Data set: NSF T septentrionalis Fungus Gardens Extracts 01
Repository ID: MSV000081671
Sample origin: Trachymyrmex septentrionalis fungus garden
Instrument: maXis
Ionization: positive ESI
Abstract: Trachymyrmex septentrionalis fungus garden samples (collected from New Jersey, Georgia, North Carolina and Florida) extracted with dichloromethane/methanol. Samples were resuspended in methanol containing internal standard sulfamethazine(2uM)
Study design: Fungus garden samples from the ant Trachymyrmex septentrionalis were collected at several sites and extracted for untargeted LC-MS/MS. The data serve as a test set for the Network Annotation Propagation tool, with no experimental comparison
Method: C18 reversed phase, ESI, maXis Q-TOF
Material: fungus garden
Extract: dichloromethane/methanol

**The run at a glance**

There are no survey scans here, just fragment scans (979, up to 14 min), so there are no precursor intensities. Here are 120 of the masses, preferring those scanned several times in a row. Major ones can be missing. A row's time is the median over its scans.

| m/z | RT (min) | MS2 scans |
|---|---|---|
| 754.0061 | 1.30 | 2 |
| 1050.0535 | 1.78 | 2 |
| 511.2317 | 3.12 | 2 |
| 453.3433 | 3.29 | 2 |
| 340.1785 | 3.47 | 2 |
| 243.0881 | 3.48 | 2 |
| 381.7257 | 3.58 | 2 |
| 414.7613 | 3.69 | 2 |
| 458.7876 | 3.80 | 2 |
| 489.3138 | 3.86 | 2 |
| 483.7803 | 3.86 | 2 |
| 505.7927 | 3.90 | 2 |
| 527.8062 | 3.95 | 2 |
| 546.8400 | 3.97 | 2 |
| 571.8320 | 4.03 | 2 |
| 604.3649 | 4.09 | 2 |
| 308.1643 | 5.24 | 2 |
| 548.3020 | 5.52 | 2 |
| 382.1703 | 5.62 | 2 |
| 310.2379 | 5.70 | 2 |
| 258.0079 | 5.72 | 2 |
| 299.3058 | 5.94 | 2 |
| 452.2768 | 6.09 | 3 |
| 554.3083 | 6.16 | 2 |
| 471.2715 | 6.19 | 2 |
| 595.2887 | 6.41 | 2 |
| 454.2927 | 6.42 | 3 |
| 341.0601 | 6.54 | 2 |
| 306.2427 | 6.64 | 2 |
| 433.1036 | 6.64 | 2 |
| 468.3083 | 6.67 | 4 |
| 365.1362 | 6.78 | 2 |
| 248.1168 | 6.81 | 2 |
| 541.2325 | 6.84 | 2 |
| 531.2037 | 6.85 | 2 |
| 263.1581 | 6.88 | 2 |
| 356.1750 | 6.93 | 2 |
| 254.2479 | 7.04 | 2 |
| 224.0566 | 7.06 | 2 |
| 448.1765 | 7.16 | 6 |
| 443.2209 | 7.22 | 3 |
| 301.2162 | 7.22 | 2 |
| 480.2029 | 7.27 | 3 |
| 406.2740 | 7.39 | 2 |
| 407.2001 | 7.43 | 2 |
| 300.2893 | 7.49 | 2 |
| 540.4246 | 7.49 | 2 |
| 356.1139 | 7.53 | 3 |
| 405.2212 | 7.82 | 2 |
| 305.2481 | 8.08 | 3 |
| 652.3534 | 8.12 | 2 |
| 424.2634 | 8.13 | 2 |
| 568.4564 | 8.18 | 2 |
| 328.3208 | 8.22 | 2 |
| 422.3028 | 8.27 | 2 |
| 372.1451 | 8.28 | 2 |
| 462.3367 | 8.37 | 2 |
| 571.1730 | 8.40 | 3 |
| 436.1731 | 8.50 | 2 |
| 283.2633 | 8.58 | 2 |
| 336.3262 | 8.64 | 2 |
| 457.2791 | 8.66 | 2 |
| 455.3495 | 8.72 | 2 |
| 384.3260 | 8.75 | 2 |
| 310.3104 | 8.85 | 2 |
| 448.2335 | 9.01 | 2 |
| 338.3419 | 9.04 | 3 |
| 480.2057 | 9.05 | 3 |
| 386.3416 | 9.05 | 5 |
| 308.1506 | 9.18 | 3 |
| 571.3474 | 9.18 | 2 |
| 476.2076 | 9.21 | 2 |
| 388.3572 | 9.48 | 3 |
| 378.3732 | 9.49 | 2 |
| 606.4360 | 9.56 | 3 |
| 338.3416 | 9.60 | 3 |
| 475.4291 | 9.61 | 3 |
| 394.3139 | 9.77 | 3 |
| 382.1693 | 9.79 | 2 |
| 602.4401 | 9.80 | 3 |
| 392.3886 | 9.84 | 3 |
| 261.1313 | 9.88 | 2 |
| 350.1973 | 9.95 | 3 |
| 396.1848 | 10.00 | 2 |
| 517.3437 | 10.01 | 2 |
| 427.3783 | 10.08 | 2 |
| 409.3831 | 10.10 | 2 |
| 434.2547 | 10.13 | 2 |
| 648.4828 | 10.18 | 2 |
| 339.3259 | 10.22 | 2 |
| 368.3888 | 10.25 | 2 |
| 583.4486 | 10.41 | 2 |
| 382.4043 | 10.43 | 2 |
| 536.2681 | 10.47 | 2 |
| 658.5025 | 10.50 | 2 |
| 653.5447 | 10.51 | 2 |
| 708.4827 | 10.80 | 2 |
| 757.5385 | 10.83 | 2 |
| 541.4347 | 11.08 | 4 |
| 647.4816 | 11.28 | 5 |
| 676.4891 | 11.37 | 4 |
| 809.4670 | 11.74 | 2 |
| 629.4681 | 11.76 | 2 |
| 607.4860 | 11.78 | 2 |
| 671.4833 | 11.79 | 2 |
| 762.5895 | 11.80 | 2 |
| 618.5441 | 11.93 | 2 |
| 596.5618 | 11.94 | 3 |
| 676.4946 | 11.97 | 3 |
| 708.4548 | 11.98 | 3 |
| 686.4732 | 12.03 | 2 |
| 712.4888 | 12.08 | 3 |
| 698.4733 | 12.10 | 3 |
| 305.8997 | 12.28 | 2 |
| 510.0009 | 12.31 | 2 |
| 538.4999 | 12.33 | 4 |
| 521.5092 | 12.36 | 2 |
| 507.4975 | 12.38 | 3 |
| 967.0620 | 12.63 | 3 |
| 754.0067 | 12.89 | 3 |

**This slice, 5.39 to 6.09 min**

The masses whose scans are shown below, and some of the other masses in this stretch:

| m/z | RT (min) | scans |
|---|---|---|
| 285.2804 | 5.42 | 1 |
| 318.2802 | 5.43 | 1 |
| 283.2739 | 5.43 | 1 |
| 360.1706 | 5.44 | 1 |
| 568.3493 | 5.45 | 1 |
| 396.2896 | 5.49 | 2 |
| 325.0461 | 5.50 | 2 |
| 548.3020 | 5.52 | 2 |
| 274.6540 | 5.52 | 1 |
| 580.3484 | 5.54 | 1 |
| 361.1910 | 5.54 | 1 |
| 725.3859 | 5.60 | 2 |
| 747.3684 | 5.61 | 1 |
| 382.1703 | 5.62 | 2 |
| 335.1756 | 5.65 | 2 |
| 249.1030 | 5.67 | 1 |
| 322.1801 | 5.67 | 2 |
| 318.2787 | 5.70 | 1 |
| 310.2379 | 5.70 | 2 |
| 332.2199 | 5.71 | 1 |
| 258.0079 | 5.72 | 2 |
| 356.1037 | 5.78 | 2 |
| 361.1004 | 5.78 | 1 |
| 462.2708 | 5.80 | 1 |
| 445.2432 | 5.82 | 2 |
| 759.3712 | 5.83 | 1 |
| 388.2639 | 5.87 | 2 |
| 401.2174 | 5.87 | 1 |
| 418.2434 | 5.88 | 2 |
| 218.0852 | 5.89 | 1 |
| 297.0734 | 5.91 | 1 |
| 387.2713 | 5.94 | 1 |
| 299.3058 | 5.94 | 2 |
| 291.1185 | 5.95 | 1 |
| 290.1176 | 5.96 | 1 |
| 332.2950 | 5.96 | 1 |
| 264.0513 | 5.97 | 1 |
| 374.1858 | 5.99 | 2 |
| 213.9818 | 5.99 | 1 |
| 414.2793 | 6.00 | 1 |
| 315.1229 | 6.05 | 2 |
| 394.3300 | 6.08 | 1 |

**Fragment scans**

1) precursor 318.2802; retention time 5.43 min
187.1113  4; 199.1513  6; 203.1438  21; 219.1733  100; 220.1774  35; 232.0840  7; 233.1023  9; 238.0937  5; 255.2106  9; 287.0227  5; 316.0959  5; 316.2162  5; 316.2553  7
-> Best ion formula, uncertain: C21H36NO+. This scan alone may not settle the call.

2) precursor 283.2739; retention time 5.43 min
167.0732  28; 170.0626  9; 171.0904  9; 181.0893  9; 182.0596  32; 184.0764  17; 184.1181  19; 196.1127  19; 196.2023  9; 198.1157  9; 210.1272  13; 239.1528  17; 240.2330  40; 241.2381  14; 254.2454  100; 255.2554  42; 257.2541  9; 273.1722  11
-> Composition C17H35N2O+; not identified further. This scan alone may not settle the call.

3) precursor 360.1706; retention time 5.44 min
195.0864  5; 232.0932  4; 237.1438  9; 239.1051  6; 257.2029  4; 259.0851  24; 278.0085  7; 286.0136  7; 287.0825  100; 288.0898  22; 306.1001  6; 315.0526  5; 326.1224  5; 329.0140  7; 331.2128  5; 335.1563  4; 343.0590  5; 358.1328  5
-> Peaks explained: 287.0825 C18H11N2O2+, 259.0851 C17H11N2O+. Best ion formula, uncertain: C22H22N3O2+.

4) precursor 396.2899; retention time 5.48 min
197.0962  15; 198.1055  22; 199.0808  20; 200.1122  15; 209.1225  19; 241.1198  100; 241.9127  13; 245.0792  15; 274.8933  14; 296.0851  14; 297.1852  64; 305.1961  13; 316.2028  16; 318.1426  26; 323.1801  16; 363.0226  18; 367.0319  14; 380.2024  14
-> Composition C26H38NO2+; not identified further. This scan alone may not settle the call. Some main peaks are unassigned, so the spectrum may be mixed.

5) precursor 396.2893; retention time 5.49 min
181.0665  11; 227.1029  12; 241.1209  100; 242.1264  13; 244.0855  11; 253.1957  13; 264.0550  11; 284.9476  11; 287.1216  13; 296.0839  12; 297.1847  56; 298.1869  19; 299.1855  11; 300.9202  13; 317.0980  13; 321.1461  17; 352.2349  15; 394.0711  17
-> Composition C26H38NO2+; not identified further.

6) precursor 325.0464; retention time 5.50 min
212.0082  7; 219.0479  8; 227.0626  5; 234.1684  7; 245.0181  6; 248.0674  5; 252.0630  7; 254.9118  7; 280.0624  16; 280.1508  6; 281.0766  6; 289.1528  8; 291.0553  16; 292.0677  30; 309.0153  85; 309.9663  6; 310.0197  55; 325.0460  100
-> Best ion formula, uncertain: C17H13N2OS2+.

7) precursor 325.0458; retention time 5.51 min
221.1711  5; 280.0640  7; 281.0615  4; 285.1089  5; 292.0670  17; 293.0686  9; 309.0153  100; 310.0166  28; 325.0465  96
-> Best ion formula, uncertain: C17H13N2OS2+.

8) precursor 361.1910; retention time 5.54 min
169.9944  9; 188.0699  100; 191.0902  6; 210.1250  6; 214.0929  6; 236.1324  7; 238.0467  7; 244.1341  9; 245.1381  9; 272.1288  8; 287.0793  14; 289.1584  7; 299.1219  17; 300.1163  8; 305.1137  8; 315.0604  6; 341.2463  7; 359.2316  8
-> Assigned product ions: 289.1584 C21H21O+, 244.1341 C15H18NO2+, 188.0699 C11H10NO2+. Best ion formula, uncertain: C23H25N2O2+.

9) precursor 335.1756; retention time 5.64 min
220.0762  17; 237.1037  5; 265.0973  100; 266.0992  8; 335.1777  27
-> Assigned ions: 265.0973 C16H13N2O2+, 220.0762 C15H10NO+. Best ion formula, uncertain: C21H23N2O2+.

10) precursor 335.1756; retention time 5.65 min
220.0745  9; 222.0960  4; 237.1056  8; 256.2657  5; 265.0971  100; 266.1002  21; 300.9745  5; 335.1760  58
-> Best ion formula, uncertain: C21H23N2O2+.

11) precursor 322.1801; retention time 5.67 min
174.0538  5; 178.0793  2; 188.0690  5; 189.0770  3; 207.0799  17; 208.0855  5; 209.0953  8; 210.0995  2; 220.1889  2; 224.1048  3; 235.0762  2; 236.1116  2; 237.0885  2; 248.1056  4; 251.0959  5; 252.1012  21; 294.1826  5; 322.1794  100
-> Best ion formula, uncertain: C21H24NO2+.

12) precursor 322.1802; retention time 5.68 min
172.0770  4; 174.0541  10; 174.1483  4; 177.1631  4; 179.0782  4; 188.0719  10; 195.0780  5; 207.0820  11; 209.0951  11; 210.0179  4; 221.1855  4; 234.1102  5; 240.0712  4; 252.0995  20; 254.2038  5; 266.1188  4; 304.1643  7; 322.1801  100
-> Losses from the precursor: C4H8 to 266.1188. Best ion formula, uncertain: C21H24NO2+. This scan alone may not settle the call.

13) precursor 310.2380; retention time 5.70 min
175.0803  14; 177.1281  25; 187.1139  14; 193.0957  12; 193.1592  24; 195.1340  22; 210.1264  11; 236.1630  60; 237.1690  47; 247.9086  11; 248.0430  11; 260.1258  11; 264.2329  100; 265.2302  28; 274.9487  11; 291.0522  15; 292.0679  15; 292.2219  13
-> Losses from the precursor: CH2O2 to 264.2329. Likely formula C18H31NO3 ([M+H]+, ion C18H32NO3+).

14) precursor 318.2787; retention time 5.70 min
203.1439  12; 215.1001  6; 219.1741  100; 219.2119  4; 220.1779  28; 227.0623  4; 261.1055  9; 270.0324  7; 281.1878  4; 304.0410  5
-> Composition C21H36NO+; not identified further. This scan alone may not settle the call.

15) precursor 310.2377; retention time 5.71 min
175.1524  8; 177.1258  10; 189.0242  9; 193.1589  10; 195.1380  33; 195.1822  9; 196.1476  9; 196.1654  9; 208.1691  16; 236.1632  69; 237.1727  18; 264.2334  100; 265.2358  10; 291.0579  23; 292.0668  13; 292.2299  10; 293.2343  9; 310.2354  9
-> Losses from the precursor: CH2O2 to 264.2334. Peaks explained: 236.1632 C14H22NO2+, 208.1691 C13H22NO+, 195.1380 C12H19O2+, 193.1589 C13H21O+. Likely formula C18H31NO3 ([M+H]+, ion C18H32NO3+).

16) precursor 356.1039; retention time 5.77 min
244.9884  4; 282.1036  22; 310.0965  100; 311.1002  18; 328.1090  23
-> Losses from the precursor: CO to 328.1090, C2H2O3 to 282.1036. [M+H]+ of C21H13N3O3; best candidate, uncertain: Pityriacitrin B, O=C(O)c1cc2c([nH]c3ccccc32)c(C(=O)c2c[nH]c3ccccc23)n1. This scan alone may not settle the call.
Possible structures for C21H13N3O3 [M+H]+ (probability): 57% Pityriacitrin B, O=C(O)c1cc2c([nH]c3ccccc32)c(C(=O)c2c[nH]c3ccccc23)n1 | 43% not listed

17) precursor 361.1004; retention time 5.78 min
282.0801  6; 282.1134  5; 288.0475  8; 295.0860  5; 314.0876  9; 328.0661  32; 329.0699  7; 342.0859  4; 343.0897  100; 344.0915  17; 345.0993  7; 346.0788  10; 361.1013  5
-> Losses from the precursor: H2O to 343.0897. Fragments: 343.0897 C21H15N2OS+, 295.0860 C20H11N2O+, 288.0475 C18H10NOS+. Likely formula C21H16N2O2S ([M+H]+, ion C21H17N2O2S+).

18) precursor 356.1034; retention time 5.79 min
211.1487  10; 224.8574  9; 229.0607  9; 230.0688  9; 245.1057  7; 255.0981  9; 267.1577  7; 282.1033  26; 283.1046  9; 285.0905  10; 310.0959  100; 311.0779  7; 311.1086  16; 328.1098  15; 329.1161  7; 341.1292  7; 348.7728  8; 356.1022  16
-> Losses from the precursor: CO to 328.1098, C2H2O3 to 282.1033. Likely formula C21H13N3O3 ([M+H]+, ion C21H14N3O3+). This scan alone may not settle the call.
Possible structures for C21H13N3O3 [M+H]+ (probability): 35% Pityriacitrin B, O=C(O)c1cc2c([nH]c3ccccc32)c(C(=O)c2c[nH]c3ccccc23)n1 | 8% O=C(O)c1cc2c([nH]c3ccccc32)c(=O)c(-c2c[nH]c3ccccc23)n1 | 57% not listed

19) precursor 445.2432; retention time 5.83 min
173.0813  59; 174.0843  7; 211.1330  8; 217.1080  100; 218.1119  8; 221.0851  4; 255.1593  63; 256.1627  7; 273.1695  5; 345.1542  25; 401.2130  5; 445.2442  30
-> Composition C22H37O9+; not identified further. Another ion of the same compound would help confirm this.

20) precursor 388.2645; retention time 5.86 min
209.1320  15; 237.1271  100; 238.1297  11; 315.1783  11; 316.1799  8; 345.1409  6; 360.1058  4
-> Best ion formula, uncertain: C27H34NO+. This scan alone may not settle the call.

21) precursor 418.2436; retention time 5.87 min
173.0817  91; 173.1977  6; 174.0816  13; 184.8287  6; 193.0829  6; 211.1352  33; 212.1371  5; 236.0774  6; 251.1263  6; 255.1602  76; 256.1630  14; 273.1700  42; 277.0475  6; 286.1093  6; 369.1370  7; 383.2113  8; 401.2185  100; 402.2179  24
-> Losses from the precursor: NH3 to 401.2185. Best ion formula, uncertain: C20H36NO8+. This scan alone may not settle the call.

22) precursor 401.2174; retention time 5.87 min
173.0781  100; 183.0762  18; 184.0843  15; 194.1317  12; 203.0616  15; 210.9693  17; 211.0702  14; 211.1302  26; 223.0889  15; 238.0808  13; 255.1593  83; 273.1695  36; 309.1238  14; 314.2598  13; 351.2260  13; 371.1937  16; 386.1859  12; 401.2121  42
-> Losses from the precursor: C6H10O4 to 255.1593. Best ion formula, uncertain: C20H33O8+. Another ion of the same compound would help confirm this. Some main peaks are unassigned, so the spectrum may be mixed.

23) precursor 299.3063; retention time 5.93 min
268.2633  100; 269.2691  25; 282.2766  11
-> Losses from the precursor: CH5N to 268.2633. Likely formula C18H38N2O ([M+H]+, ion C18H39N2O+). This scan alone may not settle the call.

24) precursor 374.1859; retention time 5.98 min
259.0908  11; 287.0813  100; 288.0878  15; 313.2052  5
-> Likely formula C23H23N3O2 ([M+H]+, ion C23H24N3O2+).

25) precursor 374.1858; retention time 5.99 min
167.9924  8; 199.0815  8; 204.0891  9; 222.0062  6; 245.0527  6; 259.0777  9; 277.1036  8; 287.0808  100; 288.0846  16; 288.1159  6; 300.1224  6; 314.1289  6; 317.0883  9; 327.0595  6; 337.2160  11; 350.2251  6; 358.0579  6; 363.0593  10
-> Assigned ions: 314.1289 C20H16N3O+, 287.0808 C18H11N2O2+. Best ion formula, uncertain: C23H24N3O2+.

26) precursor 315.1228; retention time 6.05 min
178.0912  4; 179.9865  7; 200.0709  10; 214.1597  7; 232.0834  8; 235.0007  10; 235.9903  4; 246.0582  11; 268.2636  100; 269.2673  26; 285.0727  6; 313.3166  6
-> Best ion formula, uncertain: C18H19O5+. This scan alone may not settle the call. Some main peaks are unassigned, so the spectrum may be mixed.

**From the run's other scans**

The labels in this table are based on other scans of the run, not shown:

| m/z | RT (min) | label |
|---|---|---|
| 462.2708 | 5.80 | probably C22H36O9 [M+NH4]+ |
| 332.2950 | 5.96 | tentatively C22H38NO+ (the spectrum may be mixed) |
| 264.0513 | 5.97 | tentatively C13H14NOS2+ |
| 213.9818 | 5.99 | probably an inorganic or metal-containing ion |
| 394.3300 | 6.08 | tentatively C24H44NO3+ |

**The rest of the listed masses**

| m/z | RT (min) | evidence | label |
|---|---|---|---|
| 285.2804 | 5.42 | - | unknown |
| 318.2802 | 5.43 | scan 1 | tentatively C21H36NO+ |
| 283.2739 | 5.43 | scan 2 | probably C17H35N2O+ |
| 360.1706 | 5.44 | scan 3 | tentatively C22H22N3O2+ |
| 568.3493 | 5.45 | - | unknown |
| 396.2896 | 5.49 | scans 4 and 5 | probably C26H38NO2+ (the spectrum may be mixed) |
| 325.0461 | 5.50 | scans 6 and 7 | tentatively C17H13N2OS2+ |
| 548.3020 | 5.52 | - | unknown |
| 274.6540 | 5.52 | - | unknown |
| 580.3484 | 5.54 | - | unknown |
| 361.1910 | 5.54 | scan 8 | tentatively C23H25N2O2+ |
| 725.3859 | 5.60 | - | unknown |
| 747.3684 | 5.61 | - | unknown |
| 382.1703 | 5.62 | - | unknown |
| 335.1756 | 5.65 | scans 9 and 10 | tentatively C21H23N2O2+ |
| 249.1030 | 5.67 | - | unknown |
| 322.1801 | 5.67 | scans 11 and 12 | tentatively C21H24NO2+ |
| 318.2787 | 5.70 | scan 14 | probably C21H36NO+ |
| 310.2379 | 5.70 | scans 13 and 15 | probably C18H31NO3 [M+H]+ |
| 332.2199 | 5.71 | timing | probably [M+Na]+ of the molecule that gives 310.2379 (C18H31NO3) |
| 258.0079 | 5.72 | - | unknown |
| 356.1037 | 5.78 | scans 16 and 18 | tentatively Pityriacitrin B, C21H13N3O3 [M+H]+ |
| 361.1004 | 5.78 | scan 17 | probably C21H16N2O2S [M+H]+ |
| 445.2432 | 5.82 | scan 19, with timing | probably [M+H]+ of the molecule that gives 462.2708 (C22H36O9) |
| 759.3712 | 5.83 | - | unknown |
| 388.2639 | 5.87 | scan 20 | tentatively C27H34NO+ |
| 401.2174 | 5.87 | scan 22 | tentatively C20H33O8+ (the spectrum may be mixed) |
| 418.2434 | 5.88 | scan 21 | tentatively C20H36NO8+ |
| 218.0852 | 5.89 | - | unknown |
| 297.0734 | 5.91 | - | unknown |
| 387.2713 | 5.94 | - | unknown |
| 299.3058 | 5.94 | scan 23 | probably C18H38N2O [M+H]+ |
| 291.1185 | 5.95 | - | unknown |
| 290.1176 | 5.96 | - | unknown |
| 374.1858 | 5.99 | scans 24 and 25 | probably C23H23N3O2 [M+H]+ |
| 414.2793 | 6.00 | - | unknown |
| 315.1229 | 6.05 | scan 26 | tentatively C18H19O5+ (the spectrum may be mixed) |

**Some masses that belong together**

- At 5.70 min, 2 masses probably come from one molecule, C18H31NO3: 310.2379 [M+H]+ and 332.2199 [M+Na]+.
- At 5.80 min, 2 masses probably come from one molecule, C22H36O9: 462.2708 [M+NH4]+ and 445.2432 [M+H]+.